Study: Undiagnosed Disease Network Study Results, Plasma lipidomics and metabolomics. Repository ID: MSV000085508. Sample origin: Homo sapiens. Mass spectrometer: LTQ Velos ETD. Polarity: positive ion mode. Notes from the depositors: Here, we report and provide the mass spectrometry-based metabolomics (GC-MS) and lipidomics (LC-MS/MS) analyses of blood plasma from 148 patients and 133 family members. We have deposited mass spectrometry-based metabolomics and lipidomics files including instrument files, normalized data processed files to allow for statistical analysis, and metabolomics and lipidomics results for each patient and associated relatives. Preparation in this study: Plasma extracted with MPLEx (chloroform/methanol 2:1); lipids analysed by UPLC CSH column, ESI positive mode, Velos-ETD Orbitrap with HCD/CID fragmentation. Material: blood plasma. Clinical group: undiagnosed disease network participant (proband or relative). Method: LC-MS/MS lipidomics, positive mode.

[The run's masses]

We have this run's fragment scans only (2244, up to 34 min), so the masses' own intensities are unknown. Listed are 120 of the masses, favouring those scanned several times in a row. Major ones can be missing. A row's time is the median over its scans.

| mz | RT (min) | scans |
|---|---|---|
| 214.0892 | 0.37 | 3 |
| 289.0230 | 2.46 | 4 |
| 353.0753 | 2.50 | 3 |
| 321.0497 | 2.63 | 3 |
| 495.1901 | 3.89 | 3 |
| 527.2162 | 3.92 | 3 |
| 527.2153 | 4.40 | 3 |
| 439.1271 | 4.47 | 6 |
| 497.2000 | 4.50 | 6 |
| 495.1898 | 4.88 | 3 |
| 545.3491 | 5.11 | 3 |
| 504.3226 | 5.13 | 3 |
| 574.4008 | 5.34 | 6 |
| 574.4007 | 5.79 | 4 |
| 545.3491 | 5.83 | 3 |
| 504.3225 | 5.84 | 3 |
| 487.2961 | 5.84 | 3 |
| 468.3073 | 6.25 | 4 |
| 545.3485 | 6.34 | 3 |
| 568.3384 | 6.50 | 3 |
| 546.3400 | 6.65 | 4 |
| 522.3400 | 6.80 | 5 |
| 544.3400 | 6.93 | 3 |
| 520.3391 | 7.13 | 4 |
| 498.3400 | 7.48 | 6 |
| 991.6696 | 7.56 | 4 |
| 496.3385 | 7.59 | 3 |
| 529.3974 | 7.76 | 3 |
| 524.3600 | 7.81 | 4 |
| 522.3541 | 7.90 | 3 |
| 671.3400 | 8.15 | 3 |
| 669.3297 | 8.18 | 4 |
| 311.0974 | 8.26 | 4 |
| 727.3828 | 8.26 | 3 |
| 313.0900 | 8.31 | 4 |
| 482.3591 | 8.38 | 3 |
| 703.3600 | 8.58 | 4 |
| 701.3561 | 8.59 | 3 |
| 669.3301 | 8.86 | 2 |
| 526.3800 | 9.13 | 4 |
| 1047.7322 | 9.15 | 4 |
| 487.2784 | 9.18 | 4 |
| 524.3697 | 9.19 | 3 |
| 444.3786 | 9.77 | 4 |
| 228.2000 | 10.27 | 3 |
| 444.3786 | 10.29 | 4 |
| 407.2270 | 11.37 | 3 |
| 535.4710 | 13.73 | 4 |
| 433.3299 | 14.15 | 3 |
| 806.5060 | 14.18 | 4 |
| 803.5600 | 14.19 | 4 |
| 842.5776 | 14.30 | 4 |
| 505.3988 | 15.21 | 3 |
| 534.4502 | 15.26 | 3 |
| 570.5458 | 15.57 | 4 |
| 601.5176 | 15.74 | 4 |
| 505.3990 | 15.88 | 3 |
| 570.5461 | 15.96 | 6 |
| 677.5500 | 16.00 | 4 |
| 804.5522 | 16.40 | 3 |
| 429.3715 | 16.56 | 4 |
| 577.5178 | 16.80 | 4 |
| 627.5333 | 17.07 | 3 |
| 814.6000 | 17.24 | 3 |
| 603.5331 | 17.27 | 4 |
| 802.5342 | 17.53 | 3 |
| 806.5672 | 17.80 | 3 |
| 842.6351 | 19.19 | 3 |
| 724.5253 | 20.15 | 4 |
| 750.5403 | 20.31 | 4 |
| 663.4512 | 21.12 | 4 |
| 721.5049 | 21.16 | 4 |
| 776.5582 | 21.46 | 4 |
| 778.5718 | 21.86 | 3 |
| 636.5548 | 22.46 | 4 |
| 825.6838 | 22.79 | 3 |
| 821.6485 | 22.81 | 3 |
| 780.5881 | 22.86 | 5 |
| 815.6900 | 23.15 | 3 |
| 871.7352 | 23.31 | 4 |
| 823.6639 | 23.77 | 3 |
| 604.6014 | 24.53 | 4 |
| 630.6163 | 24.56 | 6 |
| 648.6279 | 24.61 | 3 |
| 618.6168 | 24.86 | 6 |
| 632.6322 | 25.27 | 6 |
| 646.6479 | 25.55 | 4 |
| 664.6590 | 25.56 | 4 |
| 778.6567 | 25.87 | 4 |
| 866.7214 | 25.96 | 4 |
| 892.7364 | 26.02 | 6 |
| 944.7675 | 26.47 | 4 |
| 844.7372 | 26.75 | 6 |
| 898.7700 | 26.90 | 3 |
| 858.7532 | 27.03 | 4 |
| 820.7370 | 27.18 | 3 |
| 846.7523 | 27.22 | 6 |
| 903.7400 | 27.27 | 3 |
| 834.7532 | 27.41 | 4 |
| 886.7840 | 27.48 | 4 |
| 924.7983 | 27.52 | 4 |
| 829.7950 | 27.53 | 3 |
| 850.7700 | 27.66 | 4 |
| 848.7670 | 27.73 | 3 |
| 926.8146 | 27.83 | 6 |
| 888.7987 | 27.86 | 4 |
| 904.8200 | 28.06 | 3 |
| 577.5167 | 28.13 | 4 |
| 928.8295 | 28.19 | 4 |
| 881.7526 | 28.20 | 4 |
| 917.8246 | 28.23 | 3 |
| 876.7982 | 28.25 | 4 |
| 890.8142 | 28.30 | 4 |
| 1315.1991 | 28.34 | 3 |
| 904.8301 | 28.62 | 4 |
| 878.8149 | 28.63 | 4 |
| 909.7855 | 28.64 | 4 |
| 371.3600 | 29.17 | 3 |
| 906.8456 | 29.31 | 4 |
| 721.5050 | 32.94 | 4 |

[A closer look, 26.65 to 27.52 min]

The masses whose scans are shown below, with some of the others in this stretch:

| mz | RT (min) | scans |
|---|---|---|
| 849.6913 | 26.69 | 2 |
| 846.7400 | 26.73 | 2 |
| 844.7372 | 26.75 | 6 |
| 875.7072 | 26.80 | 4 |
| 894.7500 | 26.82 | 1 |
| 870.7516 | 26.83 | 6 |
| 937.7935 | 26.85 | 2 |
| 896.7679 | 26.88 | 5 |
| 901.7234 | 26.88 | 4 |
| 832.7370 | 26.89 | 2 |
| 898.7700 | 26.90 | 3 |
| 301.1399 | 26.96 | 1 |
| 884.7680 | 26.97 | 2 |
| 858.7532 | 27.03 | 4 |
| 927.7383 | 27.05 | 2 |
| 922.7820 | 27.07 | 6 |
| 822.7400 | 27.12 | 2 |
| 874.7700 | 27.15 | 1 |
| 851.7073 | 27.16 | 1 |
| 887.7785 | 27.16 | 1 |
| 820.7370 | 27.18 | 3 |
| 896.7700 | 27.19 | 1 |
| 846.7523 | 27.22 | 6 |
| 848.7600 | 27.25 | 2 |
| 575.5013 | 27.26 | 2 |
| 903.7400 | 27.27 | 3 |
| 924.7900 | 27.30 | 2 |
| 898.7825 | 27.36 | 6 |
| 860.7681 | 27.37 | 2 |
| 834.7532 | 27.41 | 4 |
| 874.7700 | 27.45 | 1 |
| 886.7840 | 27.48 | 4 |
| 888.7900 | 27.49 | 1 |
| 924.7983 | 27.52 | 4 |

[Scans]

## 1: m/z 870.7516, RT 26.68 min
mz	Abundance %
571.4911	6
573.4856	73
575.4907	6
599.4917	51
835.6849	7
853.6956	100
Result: Composition C55H100NO6+; not identified further. Class: Glycerolipids.
Assigned peaks: 571.4911 C34H67O6+ | 573.4856 C37H65O4+ | 599.4917 C38H65NO4+•

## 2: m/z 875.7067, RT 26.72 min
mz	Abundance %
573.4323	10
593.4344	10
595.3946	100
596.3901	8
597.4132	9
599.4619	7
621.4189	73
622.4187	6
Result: Best ion formula, uncertain: C55H96NaO6+.
Assigned peaks: 595.3946 C35H56NaO6+ | 599.4619 C36H64NaO5+

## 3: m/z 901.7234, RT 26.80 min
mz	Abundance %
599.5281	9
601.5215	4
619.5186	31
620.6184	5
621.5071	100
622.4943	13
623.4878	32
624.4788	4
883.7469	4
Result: Ion C57H98NaO6+, likely [M+Na]+ of C57H98O6; structure open. Class: Glycerolipids. This scan alone may not settle the call.

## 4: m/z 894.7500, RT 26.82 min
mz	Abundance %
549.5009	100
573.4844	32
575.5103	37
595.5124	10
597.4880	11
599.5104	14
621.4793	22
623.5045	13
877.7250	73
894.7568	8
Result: Best ion formula, uncertain: C57H100NO6+. Class: Glycerolipids.
Assigned peaks: 549.5009 C39H65O+ | 597.4880 C39H65O4+ | 623.5045 C41H67O4+ | 877.7250 C57H97O6+ | 894.7568 precursor

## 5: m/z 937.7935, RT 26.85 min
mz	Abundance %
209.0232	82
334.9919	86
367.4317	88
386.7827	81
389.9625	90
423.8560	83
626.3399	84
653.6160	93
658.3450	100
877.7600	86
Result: Composition C59H105N2O6+; not identified further. Another ion of the same compound would help confirm this.

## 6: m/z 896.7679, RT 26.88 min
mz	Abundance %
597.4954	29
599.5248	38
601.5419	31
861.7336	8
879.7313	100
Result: Comes out with scan 3, and the two masses fit one molecule, C57H98O6, as [M+Na]+ there and [M+NH4]+ here. That would make the ion C57H102NO6+.

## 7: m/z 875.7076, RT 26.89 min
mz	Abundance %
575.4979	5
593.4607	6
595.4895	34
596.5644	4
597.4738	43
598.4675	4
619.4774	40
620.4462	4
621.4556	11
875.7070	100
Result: Composition C55H96NaO6+; not identified further. This scan alone may not settle the call.

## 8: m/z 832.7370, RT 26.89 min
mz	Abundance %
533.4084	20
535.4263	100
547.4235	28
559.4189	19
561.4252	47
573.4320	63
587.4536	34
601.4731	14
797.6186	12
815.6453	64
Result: Composition C52H98NO6+; not identified further. This scan alone may not settle the call. Much of the strong signal is not assigned to this ion.

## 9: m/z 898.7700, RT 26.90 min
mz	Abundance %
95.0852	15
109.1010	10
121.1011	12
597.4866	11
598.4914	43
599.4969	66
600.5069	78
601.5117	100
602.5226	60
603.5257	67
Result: Low-mass fragments fit 121.1011 C9H13+, 109.1010 C8H13+, 95.0852 C7H11+. No formula scored well. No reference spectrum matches.

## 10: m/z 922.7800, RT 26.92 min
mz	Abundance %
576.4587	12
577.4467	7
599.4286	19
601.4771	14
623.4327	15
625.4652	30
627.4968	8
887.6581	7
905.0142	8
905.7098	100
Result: Best ion formula, uncertain: C59H104NO6+. This scan alone may not settle the call. Much of the strong signal is not assigned to this ion.

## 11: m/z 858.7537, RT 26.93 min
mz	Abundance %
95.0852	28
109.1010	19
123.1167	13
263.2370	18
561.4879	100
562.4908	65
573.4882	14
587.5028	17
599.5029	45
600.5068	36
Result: [M+NH4]+ of TG 51:4, C54H96O6 (rule-based lipid annotation).
Assigned peaks: 95.0852 C7H11+ | 109.1010 C8H13+ | 123.1167 C9H15+ | 263.2370 C18H31O+ | 561.4879 C36H65O4+ | 573.4882 C37H65O4+ | 587.5028 C38H67O4+ | 599.5029 C39H67O4+

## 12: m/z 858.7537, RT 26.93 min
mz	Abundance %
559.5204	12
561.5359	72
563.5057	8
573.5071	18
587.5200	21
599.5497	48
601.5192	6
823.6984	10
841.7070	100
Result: Best ion formula, uncertain: C54H100NO6+.

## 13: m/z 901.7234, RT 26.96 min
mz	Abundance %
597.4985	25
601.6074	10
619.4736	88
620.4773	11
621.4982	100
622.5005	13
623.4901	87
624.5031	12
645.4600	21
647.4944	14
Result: Composition C57H98NaO6+; not identified further. This scan alone may not settle the call.

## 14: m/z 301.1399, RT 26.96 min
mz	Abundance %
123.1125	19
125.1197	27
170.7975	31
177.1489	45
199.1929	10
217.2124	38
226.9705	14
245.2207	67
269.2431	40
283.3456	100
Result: Composition C16H22NaO4+; not identified further. Another ion of the same compound would help confirm this.

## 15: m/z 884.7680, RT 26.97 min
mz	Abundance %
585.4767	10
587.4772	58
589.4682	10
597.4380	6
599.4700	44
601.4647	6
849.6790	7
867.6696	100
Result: Best ion formula, uncertain: C56H102NO6+. This scan alone may not settle the call. Much of the strong signal is not assigned to this ion.

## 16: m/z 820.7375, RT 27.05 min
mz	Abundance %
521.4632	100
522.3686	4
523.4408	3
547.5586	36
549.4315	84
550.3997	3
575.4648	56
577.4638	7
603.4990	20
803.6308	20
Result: Best ion formula, uncertain: C51H98NO6+. Much of the strong signal is not assigned to this ion.

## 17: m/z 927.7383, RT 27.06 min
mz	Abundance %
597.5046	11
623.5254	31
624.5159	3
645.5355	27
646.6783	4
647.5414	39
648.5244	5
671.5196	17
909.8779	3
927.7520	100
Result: Ion C59H100NaO6+, likely [M+Na]+ of C59H100O6; structure open. Class: Glycerolipids. This scan alone may not settle the call.
Assigned peaks: 623.5254 C38H71O6+ | 647.5414 C44H71O3+ | 671.5196 C40H72NaO6+

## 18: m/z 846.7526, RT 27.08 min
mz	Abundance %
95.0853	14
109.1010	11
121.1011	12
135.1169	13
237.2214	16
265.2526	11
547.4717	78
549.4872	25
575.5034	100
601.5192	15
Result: triacylglycerol; TG 50:3; C53H96O6; [M+NH4]+.
Assigned peaks: 95.0853 C7H11+ | 109.1010 C8H13+ | 121.1011 C9H13+ | 135.1169 C10H15+ | 237.2214 C16H29O+ | 265.2526 C18H33O+ | 547.4717 C35H63O4+ | 549.4872 C35H65O4+ | 575.5034 C37H67O4+ | 601.5192 C39H69O4+

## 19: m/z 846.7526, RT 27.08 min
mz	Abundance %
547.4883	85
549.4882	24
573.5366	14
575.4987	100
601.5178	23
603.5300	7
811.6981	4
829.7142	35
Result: Best ion formula, uncertain: C53H100NO6+.

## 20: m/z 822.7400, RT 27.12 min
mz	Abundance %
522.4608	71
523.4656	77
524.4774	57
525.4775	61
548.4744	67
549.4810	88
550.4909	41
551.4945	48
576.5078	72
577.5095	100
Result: Best ion formula, uncertain: C51H98NO6+. What was isolated is the M+2 isotope of that ion.

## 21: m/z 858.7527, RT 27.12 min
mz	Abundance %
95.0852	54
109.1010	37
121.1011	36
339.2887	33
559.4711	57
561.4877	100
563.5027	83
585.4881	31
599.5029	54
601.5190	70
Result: [M+NH4]+ of TG 51:4, C54H96O6 (rule-based lipid annotation).
Assigned peaks: 95.0852 C7H11+ | 109.1010 C8H13+ | 121.1011 C9H13+ | 339.2887 C21H39O3+ | 559.4711 C36H63O4+ | 561.4877 C36H65O4+ | 563.5027 C36H67O4+ | 585.4881 C38H65O4+ | 599.5029 C39H67O4+ | 601.5190 C39H69O4+

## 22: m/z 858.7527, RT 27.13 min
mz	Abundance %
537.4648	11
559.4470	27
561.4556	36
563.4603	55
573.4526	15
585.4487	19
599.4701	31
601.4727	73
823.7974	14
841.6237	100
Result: Best ion formula, uncertain: C54H100NO6+. Much of the strong signal is not assigned to this ion.

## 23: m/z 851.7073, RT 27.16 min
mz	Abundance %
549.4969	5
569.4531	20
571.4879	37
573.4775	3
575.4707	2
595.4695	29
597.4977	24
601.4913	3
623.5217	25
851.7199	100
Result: Appears at about the same time as scan 18, and the two masses fit one molecule, C53H96O6, as [M+NH4]+ there and [M+Na]+ here. The ion is then C53H96NaO6+.
Assigned peaks: 569.4531 C35H62NaO4+ | 595.4695 C37H64NaO4+

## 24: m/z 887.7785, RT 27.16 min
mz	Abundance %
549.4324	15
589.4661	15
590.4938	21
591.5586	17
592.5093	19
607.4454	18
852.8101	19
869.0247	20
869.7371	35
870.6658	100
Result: Best ion formula, uncertain: C55H103N2O6+. Another ion of the same compound would help confirm this.

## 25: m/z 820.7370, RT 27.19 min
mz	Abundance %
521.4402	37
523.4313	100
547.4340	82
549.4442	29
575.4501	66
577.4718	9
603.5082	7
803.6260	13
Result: Composition C51H98NO6+; not identified further. This scan alone may not settle the call.

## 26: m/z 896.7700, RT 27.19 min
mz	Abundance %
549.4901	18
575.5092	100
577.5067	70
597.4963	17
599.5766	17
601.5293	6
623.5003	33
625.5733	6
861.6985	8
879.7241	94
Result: Best ion formula, uncertain: C57H102NO6+. Class: Glycerolipids.
Assigned peaks: 549.4901 C38H63NO+• | 577.5067 C36H67NO4+• | 599.5766 C41H75O2+

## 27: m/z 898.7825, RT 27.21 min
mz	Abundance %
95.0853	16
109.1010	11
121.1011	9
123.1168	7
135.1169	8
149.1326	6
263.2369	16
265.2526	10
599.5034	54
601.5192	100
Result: Level 3: TG 54:5 | C57H100O6 | [M+NH4]+. Sum composition; the individual chains are not resolved.
Assigned peaks: 95.0853 C7H11+ | 109.1010 C8H13+ | 121.1011 C9H13+ | 123.1168 C9H15+ | 135.1169 C10H15+ | 149.1326 C11H17+ | 263.2369 C18H31O+ | 265.2526 C18H33O+ | 599.5034 C39H67O4+ | 601.5192 C39H69O4+

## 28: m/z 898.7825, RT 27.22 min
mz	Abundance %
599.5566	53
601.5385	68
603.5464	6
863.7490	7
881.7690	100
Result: Best ion formula, uncertain: C57H104NO6+.

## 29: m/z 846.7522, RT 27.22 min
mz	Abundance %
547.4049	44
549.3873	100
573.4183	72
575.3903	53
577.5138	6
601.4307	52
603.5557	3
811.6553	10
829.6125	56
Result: Best ion formula, uncertain: C53H100NO6+. Much of the strong signal is not assigned to this ion.

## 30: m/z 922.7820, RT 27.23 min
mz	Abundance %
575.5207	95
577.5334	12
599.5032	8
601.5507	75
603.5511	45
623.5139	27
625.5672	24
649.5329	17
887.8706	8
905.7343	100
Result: Elutes with scan 17, and together they fit one molecule, C59H100O6, as [M+Na]+ there and [M+NH4]+ here. That would make the ion C59H104NO6+.

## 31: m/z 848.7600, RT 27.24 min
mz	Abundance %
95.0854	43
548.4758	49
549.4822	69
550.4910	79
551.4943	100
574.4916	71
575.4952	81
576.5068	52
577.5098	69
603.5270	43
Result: Composition C53H100NO6+; not identified further. What was isolated is the M+2 isotope of that ion.

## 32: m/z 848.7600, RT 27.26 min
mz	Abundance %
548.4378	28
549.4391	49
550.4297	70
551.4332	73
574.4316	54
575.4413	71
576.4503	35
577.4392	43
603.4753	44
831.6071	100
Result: Best ion formula, uncertain: C53H100NO6+. What was isolated is the M+2 isotope of that ion.

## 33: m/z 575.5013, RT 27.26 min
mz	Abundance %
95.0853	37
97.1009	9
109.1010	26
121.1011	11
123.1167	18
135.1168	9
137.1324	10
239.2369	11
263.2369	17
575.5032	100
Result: Composition C37H67O4+; not identified further. Class: Glycerolipids.
Assigned peaks: 95.0853 C7H11+ | 97.1009 C7H13+ | 109.1010 C8H13+ | 121.1011 C9H13+ | 123.1167 C9H15+ | 135.1168 C10H15+ | 137.1324 C10H17+ | 239.2369 C16H31O+ | 263.2369 C18H31O+ | 575.5032 precursor

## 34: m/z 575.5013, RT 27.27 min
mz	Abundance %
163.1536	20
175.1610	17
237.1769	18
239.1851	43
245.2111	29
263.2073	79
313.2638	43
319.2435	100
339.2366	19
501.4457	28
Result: Composition C37H67O4+; not identified further. This scan alone may not settle the call. Much of the strong signal is not assigned to this ion.

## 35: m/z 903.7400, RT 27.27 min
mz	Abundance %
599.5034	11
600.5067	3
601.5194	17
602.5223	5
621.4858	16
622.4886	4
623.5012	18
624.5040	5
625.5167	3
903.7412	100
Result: Ion C57H100NaO6+, likely [M+Na]+ of C57H100O6; structure open. Class: Glycerolipids.
Assigned peaks: 599.5034 C39H67O4+ | 601.5194 C39H69O4+ | 903.7412 precursor

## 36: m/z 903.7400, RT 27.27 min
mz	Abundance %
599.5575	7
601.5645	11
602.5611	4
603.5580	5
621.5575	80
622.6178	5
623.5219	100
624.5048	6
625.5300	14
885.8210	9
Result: Ion C57H100NaO6+, likely [M+Na]+ of C57H100O6; structure open. Class: Glycerolipids. This scan alone may not settle the call.
Assigned peaks: 621.5575 C41H74NaO2+ | 625.5300 C43H70NaO+

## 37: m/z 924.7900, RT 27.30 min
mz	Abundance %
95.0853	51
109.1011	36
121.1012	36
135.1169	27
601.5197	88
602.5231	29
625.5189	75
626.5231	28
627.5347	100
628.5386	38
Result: Best ion formula, uncertain: C59H104NO6+.

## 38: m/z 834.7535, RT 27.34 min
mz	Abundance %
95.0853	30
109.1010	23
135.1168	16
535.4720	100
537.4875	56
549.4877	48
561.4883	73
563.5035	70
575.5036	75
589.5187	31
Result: triacylglycerol; TG 49:2; C52H96O6; [M+NH4]+. Only the total of carbons and double bonds is known.
Assigned peaks: 95.0853 C7H11+ | 109.1010 C8H13+ | 135.1168 C10H15+ | 535.4720 C34H63O4+ | 537.4875 C34H65O4+ | 549.4877 C35H65O4+ | 561.4883 C36H65O4+ | 563.5035 C36H67O4+ | 575.5036 C37H67O4+ | 589.5187 C38H69O4+

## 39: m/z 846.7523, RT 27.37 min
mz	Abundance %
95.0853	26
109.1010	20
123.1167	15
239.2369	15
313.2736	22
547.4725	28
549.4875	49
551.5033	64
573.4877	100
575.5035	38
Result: [M+NH4]+ of TG 50:3, C53H96O6 (rule-based lipid annotation). Sum composition; the individual chains are not resolved.
Assigned peaks: 95.0853 C7H11+ | 109.1010 C8H13+ | 123.1167 C9H15+ | 239.2369 C16H31O+ | 313.2736 C19H37O3+ | 547.4725 C35H63O4+ | 549.4875 C35H65O4+ | 551.5033 C35H67O4+ | 573.4877 C37H65O4+ | 575.5035 C37H67O4+

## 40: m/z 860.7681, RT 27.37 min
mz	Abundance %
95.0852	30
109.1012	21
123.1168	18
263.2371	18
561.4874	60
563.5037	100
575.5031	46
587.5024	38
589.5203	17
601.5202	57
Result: [M+NH4]+ of TG 51:3, C54H98O6 (rule-based lipid annotation).
Assigned peaks: 95.0852 C7H11+ | 109.1012 C8H13+ | 123.1168 C9H15+ | 263.2371 C18H31O+ | 561.4874 C36H65O4+ | 563.5037 C36H67O4+ | 575.5031 C37H67O4+ | 587.5024 C38H67O4+ | 589.5203 C38H69O4+ | 601.5202 C39H69O4+

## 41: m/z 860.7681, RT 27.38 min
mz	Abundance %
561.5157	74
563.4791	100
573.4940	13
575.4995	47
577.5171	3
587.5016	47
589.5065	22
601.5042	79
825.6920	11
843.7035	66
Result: Composition C54H102NO6+; not identified further.

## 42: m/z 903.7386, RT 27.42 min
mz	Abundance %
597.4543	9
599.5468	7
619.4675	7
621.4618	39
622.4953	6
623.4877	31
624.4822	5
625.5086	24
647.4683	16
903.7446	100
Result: Composition C57H100NaO6+; not identified further. This scan alone may not settle the call.

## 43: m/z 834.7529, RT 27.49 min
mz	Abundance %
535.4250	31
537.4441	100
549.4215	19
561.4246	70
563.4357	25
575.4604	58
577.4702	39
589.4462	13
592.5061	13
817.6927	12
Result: Best ion formula, uncertain: C52H100NO6+. Much of the strong signal is not assigned to this ion.

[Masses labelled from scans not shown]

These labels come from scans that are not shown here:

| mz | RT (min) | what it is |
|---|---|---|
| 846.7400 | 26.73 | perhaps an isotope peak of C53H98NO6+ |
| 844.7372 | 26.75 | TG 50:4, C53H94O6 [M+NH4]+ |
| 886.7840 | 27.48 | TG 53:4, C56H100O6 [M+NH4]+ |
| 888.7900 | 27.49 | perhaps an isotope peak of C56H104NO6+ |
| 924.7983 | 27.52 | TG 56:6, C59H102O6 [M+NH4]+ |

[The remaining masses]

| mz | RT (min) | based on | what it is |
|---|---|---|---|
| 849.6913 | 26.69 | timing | probably [M+Na]+ of the molecule that gives 844.7372 (TG 50:4) |
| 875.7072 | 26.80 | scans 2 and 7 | tentatively C55H96NaO6+ |
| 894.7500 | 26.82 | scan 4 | tentatively C57H100NO6+ |
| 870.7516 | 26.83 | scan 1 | C55H100NO6+ |
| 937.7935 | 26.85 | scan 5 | probably C59H105N2O6+ |
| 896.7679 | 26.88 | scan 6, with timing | probably [M+NH4]+ of the molecule that gives 901.7234 (C57H98O6) |
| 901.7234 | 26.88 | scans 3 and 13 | probably C57H98O6 [M+Na]+ |
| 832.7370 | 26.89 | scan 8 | probably C52H98NO6+ (the spectrum may be mixed) |
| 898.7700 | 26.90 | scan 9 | unknown |
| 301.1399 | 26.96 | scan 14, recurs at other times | probably C16H22NaO4+ (perhaps background, or a peak's tail) |
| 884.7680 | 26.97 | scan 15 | tentatively C56H102NO6+ (the spectrum may be mixed) |
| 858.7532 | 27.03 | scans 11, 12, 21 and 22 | TG 51:4, C54H96O6 [M+NH4]+ |
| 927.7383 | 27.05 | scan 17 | probably C59H100O6 [M+Na]+ |
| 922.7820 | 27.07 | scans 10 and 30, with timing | probably [M+NH4]+ of the molecule that gives 927.7383 (C59H100O6) |
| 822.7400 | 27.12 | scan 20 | perhaps an isotope peak of C51H98NO6+ |
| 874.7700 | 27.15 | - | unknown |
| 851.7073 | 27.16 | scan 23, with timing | probably [M+Na]+ of the molecule that gives 846.7523 (TG 50:3) |
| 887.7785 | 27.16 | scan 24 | tentatively C55H103N2O6+ |
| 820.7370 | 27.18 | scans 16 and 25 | tentatively C51H98NO6+ (the spectrum may be mixed) |
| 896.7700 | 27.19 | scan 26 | tentatively C57H102NO6+ |
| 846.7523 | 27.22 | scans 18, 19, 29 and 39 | TG 50:3, C53H96O6 [M+NH4]+ |
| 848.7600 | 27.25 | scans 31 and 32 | perhaps an isotope peak of C53H100NO6+ |
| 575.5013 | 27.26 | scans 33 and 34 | C37H67O4+ |
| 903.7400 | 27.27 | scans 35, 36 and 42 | probably C57H100O6 [M+Na]+ |
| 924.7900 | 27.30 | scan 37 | perhaps an isotope peak of C59H104NO6+ |
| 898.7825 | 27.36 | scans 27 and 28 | TG 54:5, C57H100O6 [M+NH4]+ |
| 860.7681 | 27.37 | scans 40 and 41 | TG 51:3, C54H98O6 [M+NH4]+ |
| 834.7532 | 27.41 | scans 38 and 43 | TG 49:2, C52H96O6 [M+NH4]+ |
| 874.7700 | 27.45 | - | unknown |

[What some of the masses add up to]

- At 26.75 min, 2 masses probably come from one molecule, TG 50:4 (C53H94O6): 844.7372 [M+NH4]+ and 849.6913 [M+Na]+.
- At 26.88 min, 2 masses probably come from one molecule, C57H98O6: 901.7234 [M+Na]+ and 896.7679 [M+NH4]+.
- At 27.05 min, 2 masses probably come from one molecule, C59H100O6: 927.7383 [M+Na]+ and 922.7820 [M+NH4]+.
- At 27.22 min, 2 masses probably come from one molecule, TG 50:3 (C53H96O6): 846.7523 [M+NH4]+ and 851.7073 [M+Na]+.